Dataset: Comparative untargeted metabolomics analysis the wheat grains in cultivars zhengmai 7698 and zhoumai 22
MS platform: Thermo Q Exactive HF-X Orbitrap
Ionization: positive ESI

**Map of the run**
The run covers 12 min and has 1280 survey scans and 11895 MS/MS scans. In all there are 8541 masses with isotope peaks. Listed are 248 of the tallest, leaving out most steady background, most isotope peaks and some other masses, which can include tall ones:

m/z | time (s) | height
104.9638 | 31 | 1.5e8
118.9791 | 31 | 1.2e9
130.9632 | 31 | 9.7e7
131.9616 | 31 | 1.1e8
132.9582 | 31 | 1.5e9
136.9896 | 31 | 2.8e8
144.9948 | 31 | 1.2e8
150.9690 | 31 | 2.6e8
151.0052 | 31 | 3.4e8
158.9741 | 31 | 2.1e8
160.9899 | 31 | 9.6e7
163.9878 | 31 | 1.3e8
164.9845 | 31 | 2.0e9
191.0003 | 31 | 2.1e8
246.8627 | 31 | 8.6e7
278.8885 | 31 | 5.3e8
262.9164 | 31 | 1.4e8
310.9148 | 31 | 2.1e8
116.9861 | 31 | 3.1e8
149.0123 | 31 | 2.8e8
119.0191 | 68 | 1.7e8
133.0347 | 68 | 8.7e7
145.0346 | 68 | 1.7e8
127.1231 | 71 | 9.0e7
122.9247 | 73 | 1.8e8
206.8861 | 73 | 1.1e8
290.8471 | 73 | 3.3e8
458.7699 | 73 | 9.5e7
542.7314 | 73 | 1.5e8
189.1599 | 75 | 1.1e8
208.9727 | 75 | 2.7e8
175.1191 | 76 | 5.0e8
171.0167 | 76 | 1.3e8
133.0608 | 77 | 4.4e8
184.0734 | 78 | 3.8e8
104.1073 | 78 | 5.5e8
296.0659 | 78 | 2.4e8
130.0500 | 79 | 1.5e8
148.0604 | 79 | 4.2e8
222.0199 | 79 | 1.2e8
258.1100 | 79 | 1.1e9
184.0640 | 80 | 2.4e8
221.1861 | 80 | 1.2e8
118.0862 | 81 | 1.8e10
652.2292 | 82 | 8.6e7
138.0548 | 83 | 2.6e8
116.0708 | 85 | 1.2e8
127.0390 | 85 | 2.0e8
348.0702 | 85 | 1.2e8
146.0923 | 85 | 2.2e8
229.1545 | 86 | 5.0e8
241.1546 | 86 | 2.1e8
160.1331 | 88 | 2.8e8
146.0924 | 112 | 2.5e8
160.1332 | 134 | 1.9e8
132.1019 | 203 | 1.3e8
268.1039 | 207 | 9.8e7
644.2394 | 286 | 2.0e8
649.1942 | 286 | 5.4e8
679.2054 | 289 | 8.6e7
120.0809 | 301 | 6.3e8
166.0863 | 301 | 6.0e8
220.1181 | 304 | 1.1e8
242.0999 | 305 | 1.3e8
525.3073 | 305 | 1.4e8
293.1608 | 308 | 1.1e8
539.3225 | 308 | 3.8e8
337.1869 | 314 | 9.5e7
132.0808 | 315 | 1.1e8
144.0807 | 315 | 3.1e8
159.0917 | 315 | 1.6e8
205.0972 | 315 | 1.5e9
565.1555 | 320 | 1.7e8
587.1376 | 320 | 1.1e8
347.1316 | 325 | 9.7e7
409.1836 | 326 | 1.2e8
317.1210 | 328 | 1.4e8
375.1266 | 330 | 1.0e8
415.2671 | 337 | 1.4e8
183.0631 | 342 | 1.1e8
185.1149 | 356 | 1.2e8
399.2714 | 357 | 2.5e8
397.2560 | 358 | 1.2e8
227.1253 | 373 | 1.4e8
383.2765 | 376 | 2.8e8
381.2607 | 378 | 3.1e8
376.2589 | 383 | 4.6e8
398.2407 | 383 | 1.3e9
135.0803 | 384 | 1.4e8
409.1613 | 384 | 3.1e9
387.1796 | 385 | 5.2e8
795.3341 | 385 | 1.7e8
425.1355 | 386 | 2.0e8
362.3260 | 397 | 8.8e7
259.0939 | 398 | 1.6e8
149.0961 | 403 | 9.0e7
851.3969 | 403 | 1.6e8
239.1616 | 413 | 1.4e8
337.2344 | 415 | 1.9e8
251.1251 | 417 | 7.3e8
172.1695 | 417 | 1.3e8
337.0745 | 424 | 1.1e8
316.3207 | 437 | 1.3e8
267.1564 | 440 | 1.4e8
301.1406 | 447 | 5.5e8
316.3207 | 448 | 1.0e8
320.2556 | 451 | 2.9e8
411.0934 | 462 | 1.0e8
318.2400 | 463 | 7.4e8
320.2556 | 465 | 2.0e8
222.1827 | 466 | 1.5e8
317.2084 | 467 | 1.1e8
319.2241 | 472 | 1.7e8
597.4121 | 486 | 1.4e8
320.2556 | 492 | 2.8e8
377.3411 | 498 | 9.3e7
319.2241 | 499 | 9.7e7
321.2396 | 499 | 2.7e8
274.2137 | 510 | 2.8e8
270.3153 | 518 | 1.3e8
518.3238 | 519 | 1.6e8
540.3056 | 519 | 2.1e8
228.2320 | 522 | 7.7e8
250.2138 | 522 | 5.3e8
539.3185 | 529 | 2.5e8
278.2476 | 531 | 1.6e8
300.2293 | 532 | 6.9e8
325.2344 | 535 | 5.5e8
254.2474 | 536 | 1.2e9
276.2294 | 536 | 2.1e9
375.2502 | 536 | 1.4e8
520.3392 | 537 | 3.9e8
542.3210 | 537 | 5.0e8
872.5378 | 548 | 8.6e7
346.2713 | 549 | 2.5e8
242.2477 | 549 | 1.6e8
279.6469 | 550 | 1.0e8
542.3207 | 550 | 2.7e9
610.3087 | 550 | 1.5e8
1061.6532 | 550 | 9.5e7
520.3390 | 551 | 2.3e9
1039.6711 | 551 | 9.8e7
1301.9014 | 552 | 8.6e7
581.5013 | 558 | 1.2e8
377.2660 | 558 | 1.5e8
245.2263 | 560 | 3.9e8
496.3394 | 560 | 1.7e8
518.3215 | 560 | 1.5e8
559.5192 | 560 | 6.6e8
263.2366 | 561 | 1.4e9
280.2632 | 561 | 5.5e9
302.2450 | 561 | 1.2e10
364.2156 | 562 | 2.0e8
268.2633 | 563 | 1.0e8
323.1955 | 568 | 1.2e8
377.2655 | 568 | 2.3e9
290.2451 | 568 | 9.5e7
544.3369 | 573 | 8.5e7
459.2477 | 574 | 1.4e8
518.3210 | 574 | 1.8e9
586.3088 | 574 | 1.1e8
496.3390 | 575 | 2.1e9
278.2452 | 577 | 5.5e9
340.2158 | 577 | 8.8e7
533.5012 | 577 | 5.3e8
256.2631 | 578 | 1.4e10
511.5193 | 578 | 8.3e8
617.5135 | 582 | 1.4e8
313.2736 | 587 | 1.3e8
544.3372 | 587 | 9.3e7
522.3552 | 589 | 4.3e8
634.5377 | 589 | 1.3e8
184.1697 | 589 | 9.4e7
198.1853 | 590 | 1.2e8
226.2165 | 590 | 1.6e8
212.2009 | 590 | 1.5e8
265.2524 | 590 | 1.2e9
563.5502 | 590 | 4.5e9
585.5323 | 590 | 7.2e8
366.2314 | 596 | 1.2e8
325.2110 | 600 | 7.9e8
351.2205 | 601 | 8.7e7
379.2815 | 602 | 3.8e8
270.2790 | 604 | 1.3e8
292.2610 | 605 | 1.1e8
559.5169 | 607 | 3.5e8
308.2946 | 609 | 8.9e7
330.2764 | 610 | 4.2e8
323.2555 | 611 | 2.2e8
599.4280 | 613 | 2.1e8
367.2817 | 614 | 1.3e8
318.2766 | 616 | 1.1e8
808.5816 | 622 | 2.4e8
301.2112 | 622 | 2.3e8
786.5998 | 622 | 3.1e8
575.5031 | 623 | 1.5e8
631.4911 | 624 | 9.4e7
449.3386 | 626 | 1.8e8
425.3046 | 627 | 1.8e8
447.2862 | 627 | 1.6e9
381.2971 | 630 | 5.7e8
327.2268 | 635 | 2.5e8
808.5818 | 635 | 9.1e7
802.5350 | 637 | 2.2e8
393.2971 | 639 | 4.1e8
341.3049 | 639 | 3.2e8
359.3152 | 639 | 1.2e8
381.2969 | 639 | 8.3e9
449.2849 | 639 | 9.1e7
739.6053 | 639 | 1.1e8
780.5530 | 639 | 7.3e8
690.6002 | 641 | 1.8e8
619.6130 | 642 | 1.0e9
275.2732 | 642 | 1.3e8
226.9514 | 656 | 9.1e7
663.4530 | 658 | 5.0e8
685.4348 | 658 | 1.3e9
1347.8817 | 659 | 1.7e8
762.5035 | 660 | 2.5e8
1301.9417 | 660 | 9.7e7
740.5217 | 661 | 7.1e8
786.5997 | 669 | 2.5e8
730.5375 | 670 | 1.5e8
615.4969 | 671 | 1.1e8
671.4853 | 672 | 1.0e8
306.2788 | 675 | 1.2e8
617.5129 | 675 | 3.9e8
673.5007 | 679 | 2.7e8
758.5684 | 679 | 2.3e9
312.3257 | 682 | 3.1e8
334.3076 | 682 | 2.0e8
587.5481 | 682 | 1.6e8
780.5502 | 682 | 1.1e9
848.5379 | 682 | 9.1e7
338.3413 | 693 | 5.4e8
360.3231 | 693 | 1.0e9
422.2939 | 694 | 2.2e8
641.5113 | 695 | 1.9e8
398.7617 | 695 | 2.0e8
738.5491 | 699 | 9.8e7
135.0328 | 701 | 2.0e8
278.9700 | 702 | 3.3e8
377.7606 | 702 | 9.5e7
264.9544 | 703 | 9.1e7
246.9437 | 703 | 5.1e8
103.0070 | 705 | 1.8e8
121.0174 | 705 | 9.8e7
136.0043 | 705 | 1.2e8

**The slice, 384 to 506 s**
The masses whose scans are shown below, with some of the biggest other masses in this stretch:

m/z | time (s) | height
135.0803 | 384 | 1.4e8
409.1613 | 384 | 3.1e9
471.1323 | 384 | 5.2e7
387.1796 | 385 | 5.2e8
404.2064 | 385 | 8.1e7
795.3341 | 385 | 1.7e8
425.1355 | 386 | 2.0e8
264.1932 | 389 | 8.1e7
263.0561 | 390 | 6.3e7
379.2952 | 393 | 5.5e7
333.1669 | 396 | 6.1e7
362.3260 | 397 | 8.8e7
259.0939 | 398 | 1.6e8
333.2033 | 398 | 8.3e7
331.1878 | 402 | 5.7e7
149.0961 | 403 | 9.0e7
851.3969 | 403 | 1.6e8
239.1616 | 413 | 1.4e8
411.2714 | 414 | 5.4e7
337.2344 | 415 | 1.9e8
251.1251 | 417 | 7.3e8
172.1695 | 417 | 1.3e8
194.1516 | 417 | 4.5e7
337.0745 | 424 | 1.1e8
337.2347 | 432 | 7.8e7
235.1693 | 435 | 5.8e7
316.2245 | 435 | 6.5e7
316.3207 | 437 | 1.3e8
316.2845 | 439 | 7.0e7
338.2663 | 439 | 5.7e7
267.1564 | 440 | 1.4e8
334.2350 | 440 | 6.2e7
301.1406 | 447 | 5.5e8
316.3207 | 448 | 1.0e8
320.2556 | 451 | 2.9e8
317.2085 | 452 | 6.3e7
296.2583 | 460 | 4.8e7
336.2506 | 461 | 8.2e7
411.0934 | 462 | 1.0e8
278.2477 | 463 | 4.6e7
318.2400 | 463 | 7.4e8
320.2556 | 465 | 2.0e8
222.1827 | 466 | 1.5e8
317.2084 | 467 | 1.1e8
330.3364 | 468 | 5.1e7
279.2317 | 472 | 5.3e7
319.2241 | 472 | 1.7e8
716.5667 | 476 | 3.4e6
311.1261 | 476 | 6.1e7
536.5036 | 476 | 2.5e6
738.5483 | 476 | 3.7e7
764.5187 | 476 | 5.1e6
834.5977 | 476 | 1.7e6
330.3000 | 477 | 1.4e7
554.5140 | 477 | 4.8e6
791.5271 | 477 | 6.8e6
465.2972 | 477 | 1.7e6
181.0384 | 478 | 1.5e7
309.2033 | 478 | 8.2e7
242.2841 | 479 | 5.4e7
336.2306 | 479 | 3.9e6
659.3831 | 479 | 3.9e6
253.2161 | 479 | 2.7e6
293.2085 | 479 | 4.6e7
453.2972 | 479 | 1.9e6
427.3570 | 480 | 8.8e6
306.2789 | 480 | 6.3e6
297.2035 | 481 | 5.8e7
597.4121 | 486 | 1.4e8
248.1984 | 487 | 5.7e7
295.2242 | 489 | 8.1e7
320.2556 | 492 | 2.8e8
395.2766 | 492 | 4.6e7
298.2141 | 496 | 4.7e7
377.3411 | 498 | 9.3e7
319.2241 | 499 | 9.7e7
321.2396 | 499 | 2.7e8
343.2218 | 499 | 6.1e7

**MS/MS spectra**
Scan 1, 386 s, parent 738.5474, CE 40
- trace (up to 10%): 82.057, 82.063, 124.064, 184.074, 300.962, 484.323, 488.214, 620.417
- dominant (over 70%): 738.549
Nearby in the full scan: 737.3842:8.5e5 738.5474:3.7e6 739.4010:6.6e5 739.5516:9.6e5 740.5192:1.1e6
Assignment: Level 3: PC O-34:5 | C42H76NO7P | [M+H]+.
Assigned peaks: 184.074 C5H15NO4P+; 738.549 C42H77NO7P+ precursor

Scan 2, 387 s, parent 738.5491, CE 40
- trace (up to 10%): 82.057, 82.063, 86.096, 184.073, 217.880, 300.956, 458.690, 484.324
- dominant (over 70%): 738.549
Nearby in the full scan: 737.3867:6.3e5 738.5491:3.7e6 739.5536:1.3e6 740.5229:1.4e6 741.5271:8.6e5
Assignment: Ion formula probably C40H77NNaO9+. A better scan would help confirm this.

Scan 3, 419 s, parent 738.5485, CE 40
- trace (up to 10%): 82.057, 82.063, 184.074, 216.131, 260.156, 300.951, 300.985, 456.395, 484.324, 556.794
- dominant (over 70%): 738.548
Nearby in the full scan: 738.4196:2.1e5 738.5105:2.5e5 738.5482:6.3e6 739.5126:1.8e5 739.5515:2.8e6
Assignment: Ion formula probably C40H77NNaO9+. A better scan would help confirm this.

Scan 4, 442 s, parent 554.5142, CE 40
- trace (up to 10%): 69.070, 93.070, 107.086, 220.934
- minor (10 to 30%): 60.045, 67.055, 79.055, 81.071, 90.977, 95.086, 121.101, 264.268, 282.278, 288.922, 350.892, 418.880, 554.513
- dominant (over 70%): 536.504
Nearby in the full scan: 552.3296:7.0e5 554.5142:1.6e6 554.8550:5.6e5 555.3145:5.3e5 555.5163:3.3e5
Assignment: Likely the lipid Cer 34:1;O3 (C34H67NO4, [M+H]+). Estimated probability 0.83.
Assigned peaks: 60.045 C2H6NO+; 67.055 C5H7+; 69.070 C5H9+; 79.055 C6H7+; 81.071 C6H9+; 93.070 C7H9+; 95.086 C7H11+; 107.086 C8H11+; 121.101 C9H13+; 264.268 C18H34N+; 536.504 C34H66NO3+ (loss of H2O); 554.513 C34H68NO4+ precursor

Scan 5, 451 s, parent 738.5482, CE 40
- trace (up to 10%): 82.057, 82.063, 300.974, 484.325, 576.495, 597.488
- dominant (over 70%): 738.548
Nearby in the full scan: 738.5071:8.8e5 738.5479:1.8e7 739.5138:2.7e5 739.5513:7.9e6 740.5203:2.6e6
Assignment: A weak lead: HexCer 34:1;O3, C40H77NO9, [M+Na]+. Estimated probability 0.57.
Assigned peaks: 82.063 C3H9NNa+; 484.325 C24H47NNaO7+; 576.495 C34H67NNaO4+ (loss of C6H10O5); 738.548 C40H77NNaO9+ precursor

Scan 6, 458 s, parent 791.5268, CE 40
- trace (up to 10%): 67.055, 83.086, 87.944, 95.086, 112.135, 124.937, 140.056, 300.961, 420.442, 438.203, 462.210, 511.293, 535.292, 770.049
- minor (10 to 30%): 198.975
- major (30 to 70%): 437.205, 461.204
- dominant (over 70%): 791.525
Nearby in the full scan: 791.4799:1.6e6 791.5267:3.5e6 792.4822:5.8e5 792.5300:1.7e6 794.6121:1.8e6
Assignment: By mass alone: 95.086 C7H11+, 83.086 C6H11+, 67.055 C5H7+.

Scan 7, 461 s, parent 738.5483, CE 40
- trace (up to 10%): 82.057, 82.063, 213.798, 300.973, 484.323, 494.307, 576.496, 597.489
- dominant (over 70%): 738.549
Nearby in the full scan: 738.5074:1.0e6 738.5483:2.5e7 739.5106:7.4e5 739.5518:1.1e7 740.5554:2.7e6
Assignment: Ion formula probably C40H77NNaO9+. A better scan would help confirm this.

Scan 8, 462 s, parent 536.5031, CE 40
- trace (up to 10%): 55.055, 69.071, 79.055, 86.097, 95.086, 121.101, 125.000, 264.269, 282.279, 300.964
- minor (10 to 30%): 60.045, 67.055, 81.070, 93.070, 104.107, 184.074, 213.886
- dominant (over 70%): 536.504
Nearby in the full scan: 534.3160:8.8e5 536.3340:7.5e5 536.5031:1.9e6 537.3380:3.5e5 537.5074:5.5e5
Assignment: This mass peaks at the same time as that of scan 4, and the two masses fit one molecule, C34H67NO4, as [M+H]+ there and [M+H-H2O]+ here. Without that clue: Fragments are those of a ceramide. Mass fits Cer 18:1;O2/16:1, C34H65NO3, as [M+H]+.
Assigned peaks: 55.055 C4H7+; 60.045 C2H6NO+; 67.055 C5H7+; 69.071 C5H9+; 79.055 C6H7+; 81.070 C6H9+; 93.070 C7H9+; 95.086 C7H11+; 121.101 C9H13+; 264.269 C18H34N+; 282.279 C18H36NO+; 536.504 C34H66NO3+ precursor

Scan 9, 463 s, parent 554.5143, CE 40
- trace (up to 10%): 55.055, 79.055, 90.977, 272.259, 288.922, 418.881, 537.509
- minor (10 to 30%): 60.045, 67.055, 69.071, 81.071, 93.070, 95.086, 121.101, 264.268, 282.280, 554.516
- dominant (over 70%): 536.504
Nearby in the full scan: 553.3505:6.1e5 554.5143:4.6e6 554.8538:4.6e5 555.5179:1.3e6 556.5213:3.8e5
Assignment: Composition C34H68NO4+; not identified further. Estimated probability 1.00.
Assigned peaks: 55.055 C4H7+; 60.045 C2H6NO+; 67.055 C5H7+; 69.071 C5H9+; 79.055 C6H7+; 81.071 C6H9+; 93.070 C7H9+; 95.086 C7H11+; 121.101 C9H13+; 264.268 C18H34N+; 272.259 C16H34NO2+; 282.280 C18H36NO+; 536.504 C34H66NO3+ (loss of H2O); 554.516 C34H68NO4+ precursor

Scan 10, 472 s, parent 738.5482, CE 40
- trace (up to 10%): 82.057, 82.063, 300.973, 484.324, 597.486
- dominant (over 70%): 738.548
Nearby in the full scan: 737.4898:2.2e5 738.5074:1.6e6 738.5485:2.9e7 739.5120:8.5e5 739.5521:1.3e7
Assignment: Ion formula probably C40H77NNaO9+. Another ion of the same compound would help confirm this. Estimated probability 0.73.
Assigned peaks: 82.063 C3H9NNa+; 484.324 C24H47NNaO7+; 738.548 C40H77NNaO9+ precursor

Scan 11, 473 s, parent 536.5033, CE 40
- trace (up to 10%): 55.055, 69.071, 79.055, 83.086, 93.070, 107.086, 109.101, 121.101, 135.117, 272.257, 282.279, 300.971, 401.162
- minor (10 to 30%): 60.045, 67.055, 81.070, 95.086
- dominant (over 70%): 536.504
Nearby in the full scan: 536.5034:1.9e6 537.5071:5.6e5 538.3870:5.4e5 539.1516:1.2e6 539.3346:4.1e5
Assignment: This mass peaks at the same time as that of scan 4, and together they fit one molecule, C34H67NO4, as [M+H]+ there and [M+H-H2O]+ here. Without that clue: Lipid: Cer 34:2;O2 (C34H65NO3, [M+H]+). Only the total of carbons and double bonds is known.
Assigned peaks: 55.055 C4H7+; 60.045 C2H6NO+; 67.055 C5H7+; 69.071 C5H9+; 79.055 C6H7+; 81.070 C6H9+; 83.086 C6H11+; 93.070 C7H9+; 95.086 C7H11+; 107.086 C8H11+; 109.101 C8H13+; 121.101 C9H13+; 135.117 C10H15+; 282.279 C18H36NO+; 536.504 C34H66NO3+ precursor

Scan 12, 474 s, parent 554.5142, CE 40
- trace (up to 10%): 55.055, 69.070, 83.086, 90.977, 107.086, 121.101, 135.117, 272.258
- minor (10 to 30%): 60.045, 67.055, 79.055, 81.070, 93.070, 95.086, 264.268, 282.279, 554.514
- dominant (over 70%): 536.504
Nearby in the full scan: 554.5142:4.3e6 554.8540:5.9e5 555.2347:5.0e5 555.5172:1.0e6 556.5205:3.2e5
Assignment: Composition C34H68NO4+; not identified further. Estimated probability 1.00.
Assigned peaks: 55.055 C4H7+; 60.045 C2H6NO+; 67.055 C5H7+; 69.070 C5H9+; 79.055 C6H7+; 81.070 C6H9+; 83.086 C6H11+; 93.070 C7H9+; 95.086 C7H11+; 107.086 C8H11+; 121.101 C9H13+; 135.117 C10H15+; 272.258 C16H34NO2+; 282.279 C18H36NO+; 536.504 C34H66NO3+ (loss of H2O); 554.514 C34H68NO4+ precursor

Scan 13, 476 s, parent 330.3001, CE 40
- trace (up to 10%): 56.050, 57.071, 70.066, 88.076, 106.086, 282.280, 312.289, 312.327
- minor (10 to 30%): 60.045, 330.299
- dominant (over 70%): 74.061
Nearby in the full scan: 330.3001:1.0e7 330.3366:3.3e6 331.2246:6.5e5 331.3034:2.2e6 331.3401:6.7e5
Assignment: Composition C19H40NO3+; not identified further. Estimated probability 1.00.
Assigned peaks: 56.050 C3H6N+; 60.045 C2H6NO+; 74.061 C3H8NO+; 88.076 C4H10NO+; 330.299 C19H40NO3+ precursor

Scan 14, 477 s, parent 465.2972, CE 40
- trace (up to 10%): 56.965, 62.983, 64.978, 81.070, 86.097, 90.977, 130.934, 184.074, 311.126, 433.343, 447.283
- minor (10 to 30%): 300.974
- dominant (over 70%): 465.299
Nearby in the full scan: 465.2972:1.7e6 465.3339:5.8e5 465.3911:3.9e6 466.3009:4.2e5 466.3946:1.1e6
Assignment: By mass alone: 86.097 C5H12N+, 81.070 C6H9+. The spectrum may be mixed.

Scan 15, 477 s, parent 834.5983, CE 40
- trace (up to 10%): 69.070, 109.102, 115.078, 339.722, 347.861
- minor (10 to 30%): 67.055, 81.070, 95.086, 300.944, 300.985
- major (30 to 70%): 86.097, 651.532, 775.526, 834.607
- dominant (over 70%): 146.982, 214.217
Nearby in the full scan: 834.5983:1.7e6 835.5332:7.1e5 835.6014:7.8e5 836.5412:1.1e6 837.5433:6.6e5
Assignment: A weak lead: PC O-38:4;O, C46H86NO8P, [M+Na]+. Estimated probability 0.51.
Assigned peaks: 67.055 C5H7+; 69.070 C5H9+; 81.070 C6H9+; 86.097 C5H12N+; 95.086 C7H11+; 109.102 C8H13+; 146.982 C2H5NaO4P+; 214.217 C13H28NO+; 775.526 C43H77NaO8P+ (loss of C3H9N); 834.607 C46H86NNaO8P+ precursor

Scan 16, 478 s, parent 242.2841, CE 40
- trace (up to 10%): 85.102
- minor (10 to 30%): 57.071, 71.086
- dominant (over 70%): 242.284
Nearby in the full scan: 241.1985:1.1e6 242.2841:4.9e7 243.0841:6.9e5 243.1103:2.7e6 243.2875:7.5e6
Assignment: Composition C16H36N+; not identified further. Estimated probability 1.00. Class: Organonitrogen compounds.
Assigned peaks: 57.071 C4H9+ (loss of C12H27N); 71.086 C5H11+ (loss of C11H25N); 85.102 C6H13+ (loss of C10H23N); 242.284 C16H36N+ precursor

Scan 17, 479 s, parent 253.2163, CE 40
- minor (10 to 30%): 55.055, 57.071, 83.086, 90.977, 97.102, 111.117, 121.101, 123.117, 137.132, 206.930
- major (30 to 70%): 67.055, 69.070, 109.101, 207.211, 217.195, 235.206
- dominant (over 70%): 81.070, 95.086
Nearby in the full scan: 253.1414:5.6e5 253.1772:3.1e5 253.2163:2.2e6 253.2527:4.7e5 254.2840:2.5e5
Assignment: Composition C16H29O2+; not identified further. Estimated probability 1.00.
Assigned peaks: 55.055 C4H7+ (loss of C12H22O2); 57.071 C4H9+ (loss of C12H20O2); 67.055 C5H7+ (loss of C11H22O2); 69.070 C5H9+ (loss of C11H20O2); 81.070 C6H9+ (loss of C10H20O2); 83.086 C6H11+ (loss of C10H18O2); 95.086 C7H11+ (loss of C9H18O2); 97.102 C7H13+ (loss of C9H16O2); 109.101 C8H13+ (loss of C8H16O2); 111.117 C8H15+ (loss of C8H14O2); 121.101 C9H13+ (loss of C7H16O2); 123.117 C9H15+ (loss of C7H14O2); 137.132 C10H17+ (loss of C6H12O2); 207.211 C15H27+ (loss of CH2O2); 217.195 C16H25+ (loss of 2 H2O); 235.206 C16H27O+ (loss of H2O)

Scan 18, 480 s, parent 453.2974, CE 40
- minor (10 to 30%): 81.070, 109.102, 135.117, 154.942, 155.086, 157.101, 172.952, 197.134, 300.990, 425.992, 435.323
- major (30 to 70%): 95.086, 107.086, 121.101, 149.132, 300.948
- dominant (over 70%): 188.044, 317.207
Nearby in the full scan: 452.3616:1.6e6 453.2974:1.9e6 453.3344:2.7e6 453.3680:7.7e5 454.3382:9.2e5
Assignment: By mass alone: 157.101 C12H13+, 155.086 C12H11+, 149.132 C11H17+, 135.117 C10H15+, 121.101 C9H13+, 109.102 C8H13+, 107.086 C8H11+, 95.086 C7H11+, 81.070 C6H9+. The spectrum may be mixed.

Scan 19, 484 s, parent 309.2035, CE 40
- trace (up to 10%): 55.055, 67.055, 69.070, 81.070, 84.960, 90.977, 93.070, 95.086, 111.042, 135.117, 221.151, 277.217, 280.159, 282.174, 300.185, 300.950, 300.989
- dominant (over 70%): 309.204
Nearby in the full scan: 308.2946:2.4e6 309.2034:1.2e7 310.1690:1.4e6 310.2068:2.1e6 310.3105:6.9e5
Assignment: Ion C16H30NaO4+, likely [M+Na]+ of C16H30O4; structure open.

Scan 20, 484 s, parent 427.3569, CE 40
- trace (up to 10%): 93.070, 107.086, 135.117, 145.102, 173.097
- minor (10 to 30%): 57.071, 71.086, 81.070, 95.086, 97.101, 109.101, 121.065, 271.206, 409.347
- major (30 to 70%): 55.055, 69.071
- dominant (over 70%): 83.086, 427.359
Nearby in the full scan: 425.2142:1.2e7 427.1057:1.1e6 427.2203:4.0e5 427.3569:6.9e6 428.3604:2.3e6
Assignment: Ion C29H47O2+, likely [M+H]+ of C29H46O2; structure open. Estimated probability 0.93. Class: Steroids and steroid derivatives.
Structure candidates for C29H46O2 [M+H]+, most likely first: 6-Hydroxystigmasta-4,22-dien-3-one, CCC(C=CC(C)C1CCC2C3CC(O)C4=CC(=O)CCC4(C)C3CCC12C)C(C)C: 10%; 7-Oxostigmasterol, CCC(C=CC(C)C1CCC2C3C(=O)C=C4CC(O)CCC4(C)C3CCC12C)C(C)C: 10%; CCC(C=CC(C)C1CCC2C3CC(=O)C4CC5OC5CC4(C)C3CCC12C)C(C)C: 7%; CCC(C=CC(C)C1CCC2C3CC=C4CC(O)CC(=O)C4(C)C3CCC12C)C(C)C: 4%; none of these: 69%
Assigned peaks: 55.055 C4H7+; 57.071 C4H9+; 69.071 C5H9+; 71.086 C5H11+; 81.070 C6H9+; 83.086 C6H11+; 93.070 C7H9+; 95.086 C7H11+; 97.101 C7H13+; 107.086 C8H11+; 109.101 C8H13+; 121.065 C8H9O+; 135.117 C10H15+; 145.102 C11H13+; 173.097 C12H13O+; 271.206 C19H27O+ (loss of C10H20O); 409.347 C29H45O+ (loss of H2O); 427.359 C29H47O2+ precursor

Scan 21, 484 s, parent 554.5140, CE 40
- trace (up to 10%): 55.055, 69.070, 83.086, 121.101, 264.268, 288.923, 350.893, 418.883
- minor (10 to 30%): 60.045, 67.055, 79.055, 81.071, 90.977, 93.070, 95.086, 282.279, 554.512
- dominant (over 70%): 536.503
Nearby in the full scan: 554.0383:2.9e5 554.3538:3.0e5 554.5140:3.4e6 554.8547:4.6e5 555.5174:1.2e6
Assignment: Composition C34H68NO4+; not identified further. Estimated probability 1.00.
Assigned peaks: 55.055 C4H7+; 60.045 C2H6NO+; 67.055 C5H7+; 69.070 C5H9+; 79.055 C6H7+; 81.071 C6H9+; 83.086 C6H11+; 93.070 C7H9+; 95.086 C7H11+; 121.101 C9H13+; 264.268 C18H34N+; 282.279 C18H36NO+; 536.503 C34H66NO3+ (loss of H2O); 554.512 C34H68NO4+ precursor

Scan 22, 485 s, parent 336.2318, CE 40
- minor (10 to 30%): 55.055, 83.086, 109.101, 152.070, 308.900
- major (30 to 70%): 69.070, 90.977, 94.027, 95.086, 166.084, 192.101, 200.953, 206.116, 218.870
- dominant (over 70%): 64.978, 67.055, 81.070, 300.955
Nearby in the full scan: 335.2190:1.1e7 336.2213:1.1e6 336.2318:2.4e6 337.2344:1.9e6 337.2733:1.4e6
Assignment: By mass alone: 109.101 C8H13+, 95.086 C7H11+, 83.086 C6H11+, 81.070 C6H9+, 69.070 C5H9+, 67.055 C5H7+, 55.055 C4H7+.

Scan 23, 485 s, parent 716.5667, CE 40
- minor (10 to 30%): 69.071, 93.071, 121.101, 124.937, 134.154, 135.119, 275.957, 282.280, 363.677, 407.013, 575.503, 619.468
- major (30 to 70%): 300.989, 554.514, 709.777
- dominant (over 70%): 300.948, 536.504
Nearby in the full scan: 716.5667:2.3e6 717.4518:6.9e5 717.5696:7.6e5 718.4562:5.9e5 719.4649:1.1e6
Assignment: This mass peaks at the same time as that of scan 5, and together they fit one molecule, C40H77NO9, as [M+Na]+ there and [M+H]+ here. So this ion is probably C40H78NO9+.

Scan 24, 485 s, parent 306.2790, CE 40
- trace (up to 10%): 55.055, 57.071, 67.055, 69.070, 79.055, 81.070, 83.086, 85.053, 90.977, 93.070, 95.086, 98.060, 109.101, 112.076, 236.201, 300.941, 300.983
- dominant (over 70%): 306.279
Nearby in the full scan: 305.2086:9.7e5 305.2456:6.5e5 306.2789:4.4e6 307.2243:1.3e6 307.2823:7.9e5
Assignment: Composition C20H36NO+; not identified further. May be an in-source fragment. Estimated probability 0.99.
Assigned peaks: 55.055 C4H7+; 57.071 C4H9+; 67.055 C5H7+; 69.070 C5H9+; 79.055 C6H7+; 81.070 C6H9+; 83.086 C6H11+; 93.070 C7H9+; 95.086 C7H11+; 98.060 C5H8NO+; 109.101 C8H13+ (loss of C12H23NO); 112.076 C6H10NO+ (loss of C14H26); 236.201 C15H26NO+ (loss of C5H10); 306.279 C20H36NO+ precursor

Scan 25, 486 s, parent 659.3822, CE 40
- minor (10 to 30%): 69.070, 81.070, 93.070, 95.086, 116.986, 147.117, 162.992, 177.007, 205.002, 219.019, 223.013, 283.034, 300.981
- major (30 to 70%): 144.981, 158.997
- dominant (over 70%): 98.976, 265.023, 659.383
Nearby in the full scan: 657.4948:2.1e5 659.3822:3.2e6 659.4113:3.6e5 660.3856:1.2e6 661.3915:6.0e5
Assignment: By mass alone: 147.117 C11H15+, 95.086 C7H11+, 93.070 C7H9+, 81.070 C6H9+, 69.070 C5H9+.

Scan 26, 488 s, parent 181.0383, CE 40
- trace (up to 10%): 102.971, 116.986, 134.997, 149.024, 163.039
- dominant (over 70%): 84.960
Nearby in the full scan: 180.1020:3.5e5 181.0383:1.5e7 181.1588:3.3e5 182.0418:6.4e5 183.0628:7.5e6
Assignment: Reads as inorganic or metal-containing ion. Estimated probability 0.80.

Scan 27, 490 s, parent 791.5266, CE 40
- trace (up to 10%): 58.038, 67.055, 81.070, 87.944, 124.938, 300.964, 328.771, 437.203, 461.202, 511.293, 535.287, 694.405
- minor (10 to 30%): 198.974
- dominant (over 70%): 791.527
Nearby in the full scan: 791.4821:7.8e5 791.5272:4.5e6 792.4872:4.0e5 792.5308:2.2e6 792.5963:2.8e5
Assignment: By mass alone: 81.070 C6H9+, 67.055 C5H7+.

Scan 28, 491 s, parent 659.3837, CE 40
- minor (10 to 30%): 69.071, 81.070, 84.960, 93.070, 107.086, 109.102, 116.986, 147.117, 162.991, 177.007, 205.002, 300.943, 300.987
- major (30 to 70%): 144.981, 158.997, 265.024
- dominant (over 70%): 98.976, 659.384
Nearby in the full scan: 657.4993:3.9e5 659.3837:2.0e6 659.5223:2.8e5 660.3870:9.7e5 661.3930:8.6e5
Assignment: By mass alone: 147.117 C11H15+, 109.102 C8H13+, 107.086 C8H11+, 93.070 C7H9+, 81.070 C6H9+, 69.071 C5H9+.

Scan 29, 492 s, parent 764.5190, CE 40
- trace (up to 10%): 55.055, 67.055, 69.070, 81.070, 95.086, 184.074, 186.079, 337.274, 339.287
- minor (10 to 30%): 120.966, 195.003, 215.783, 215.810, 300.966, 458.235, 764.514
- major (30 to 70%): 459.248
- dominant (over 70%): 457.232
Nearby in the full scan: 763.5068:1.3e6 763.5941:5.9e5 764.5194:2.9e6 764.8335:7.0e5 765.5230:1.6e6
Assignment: By mass alone: 81.070 C6H9+, 55.055 C4H7+.

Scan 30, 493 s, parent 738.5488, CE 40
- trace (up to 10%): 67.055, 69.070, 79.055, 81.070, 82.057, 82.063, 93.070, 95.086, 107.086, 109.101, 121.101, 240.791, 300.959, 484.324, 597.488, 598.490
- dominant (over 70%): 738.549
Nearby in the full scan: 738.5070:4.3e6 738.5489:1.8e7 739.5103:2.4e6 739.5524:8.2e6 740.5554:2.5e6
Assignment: A weak lead: HexCer 34:1;O3, C40H77NO9, [M+Na]+. Estimated probability 0.56.
Assigned peaks: 67.055 C5H7+; 69.070 C5H9+; 79.055 C6H7+; 81.070 C6H9+; 82.063 C3H9NNa+; 93.070 C7H9+; 95.086 C7H11+; 107.086 C8H11+; 109.101 C8H13+; 121.101 C9H13+; 484.324 C24H47NNaO7+; 738.549 C40H77NNaO9+ precursor

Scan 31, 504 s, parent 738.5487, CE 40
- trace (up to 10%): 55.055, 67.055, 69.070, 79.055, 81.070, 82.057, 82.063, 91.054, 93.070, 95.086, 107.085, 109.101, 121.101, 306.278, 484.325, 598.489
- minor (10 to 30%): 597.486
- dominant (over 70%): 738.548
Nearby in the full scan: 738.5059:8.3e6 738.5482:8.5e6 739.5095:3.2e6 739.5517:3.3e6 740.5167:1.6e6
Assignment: By mass alone: 121.101 C9H13+, 109.101 C8H13+, 107.085 C8H11+, 95.086 C7H11+, 93.070 C7H9+, 91.054 C7H7+, 81.070 C6H9+, 79.055 C6H7+, 69.070 C5H9+, 67.055 C5H7+, 55.055 C4H7+. Formula candidates: C40H77NNaO9+ 0.31.

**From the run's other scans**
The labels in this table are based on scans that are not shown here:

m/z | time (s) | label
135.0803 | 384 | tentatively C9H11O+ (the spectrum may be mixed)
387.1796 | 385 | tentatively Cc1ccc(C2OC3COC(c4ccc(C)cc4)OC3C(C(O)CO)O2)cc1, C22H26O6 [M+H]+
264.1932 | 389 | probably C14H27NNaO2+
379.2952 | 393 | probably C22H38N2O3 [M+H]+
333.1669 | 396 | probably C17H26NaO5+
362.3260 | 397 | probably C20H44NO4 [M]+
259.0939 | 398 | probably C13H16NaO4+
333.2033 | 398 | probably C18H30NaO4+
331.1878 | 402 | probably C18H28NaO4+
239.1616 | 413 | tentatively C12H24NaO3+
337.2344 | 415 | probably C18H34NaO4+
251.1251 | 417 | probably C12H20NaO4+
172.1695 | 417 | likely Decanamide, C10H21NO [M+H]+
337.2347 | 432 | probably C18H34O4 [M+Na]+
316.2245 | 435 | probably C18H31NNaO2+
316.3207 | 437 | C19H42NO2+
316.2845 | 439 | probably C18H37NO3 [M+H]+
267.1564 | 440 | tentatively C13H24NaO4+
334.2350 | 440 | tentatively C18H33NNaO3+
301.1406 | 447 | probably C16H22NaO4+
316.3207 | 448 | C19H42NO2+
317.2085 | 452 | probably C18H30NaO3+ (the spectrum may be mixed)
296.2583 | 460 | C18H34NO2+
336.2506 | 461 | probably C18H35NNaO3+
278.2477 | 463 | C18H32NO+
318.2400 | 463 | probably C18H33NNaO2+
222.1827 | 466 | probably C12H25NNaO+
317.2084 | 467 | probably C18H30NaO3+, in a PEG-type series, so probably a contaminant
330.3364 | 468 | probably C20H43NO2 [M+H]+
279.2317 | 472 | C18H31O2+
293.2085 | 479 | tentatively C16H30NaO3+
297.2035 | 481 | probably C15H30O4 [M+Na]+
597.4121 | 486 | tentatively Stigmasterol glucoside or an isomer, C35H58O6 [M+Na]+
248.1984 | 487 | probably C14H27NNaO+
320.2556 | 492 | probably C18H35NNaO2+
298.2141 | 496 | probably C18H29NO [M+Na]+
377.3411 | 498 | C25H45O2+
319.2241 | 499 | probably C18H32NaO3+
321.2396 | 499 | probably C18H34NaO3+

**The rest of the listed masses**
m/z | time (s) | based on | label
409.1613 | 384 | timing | probably [M+Na]+ of the molecule that gives 387.1796 (C22H26O6)
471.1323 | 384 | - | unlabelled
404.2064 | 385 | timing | probably [M+NH4]+ of the molecule that gives 387.1796 (C22H26O6)
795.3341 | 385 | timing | probably [2M+Na]+ of the molecule that gives 387.1796 (C22H26O6)
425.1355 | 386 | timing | probably [M+K]+ of the molecule that gives 387.1796 (C22H26O6)
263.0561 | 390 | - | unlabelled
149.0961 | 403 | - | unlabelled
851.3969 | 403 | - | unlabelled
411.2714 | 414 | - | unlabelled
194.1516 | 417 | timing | probably [M+Na]+ of the molecule that gives 172.1695 (likely Decanamide)
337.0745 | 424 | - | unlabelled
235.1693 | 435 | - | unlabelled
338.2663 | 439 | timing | probably [M+Na]+ of the molecule that gives 316.2845 (C18H37NO3)
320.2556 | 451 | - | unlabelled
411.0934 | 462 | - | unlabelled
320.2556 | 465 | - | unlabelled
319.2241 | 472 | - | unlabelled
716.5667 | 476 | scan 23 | tentatively C40H78NO9+
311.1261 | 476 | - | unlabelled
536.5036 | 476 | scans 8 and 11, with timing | Cer 18:1;O2/16:1, C34H65NO3 [M+H]+, though it may just be [M+H-H2O]+ of the molecule that gives 554.5140 (likely Cer 34:1;O3)
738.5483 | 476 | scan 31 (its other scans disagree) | unlabelled
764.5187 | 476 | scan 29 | unlabelled
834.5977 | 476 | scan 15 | tentatively PC O-38:4;O, C46H86NO8P [M+Na]+
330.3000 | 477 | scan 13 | C19H40NO3+
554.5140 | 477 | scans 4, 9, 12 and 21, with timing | likely Cer 34:1;O3, C34H67NO4 [M+H]+, though it may just be an in-source fragment of the molecule that gives 716.5667 (tentatively C40H78NO9+)
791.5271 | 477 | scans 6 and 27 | unlabelled
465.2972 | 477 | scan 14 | unlabelled
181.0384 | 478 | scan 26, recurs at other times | probably an inorganic or metal-containing ion (perhaps background, or a peak's tail)
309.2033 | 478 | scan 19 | probably C16H30O4 [M+Na]+
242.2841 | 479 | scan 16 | C16H36N+
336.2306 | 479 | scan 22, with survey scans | probably an isotope peak of 334.2350
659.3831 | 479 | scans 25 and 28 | unlabelled
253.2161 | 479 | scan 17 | C16H29O2+
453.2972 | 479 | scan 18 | unlabelled
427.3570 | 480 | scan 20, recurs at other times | probably C29H46O2 [M+H]+ (perhaps background, or a peak's tail)
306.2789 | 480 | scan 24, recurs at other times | C20H36NO+ (perhaps background, or a peak's tail)
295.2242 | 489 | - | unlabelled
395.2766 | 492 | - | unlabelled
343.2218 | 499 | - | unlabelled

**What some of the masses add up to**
- At 385 s, 5 masses probably come from one molecule, tentatively Cc1ccc(C2OC3COC(c4ccc(C)cc4)OC3C(C(O)CO)O2)cc1 (C22H26O6): 387.1796 [M+H]+, 409.1613 [M+Na]+, 404.2064 [M+NH4]+, 425.1355 [M+K]+ and 795.3341 [2M+Na]+.
- At 417 s, 2 masses probably come from one molecule, likely Decanamide (C10H21NO): 172.1695 [M+H]+ and 194.1516 [M+Na]+.
- At 439 s, 2 masses probably come from one molecule, C18H37NO3: 316.2845 [M+H]+ and 338.2663 [M+Na]+.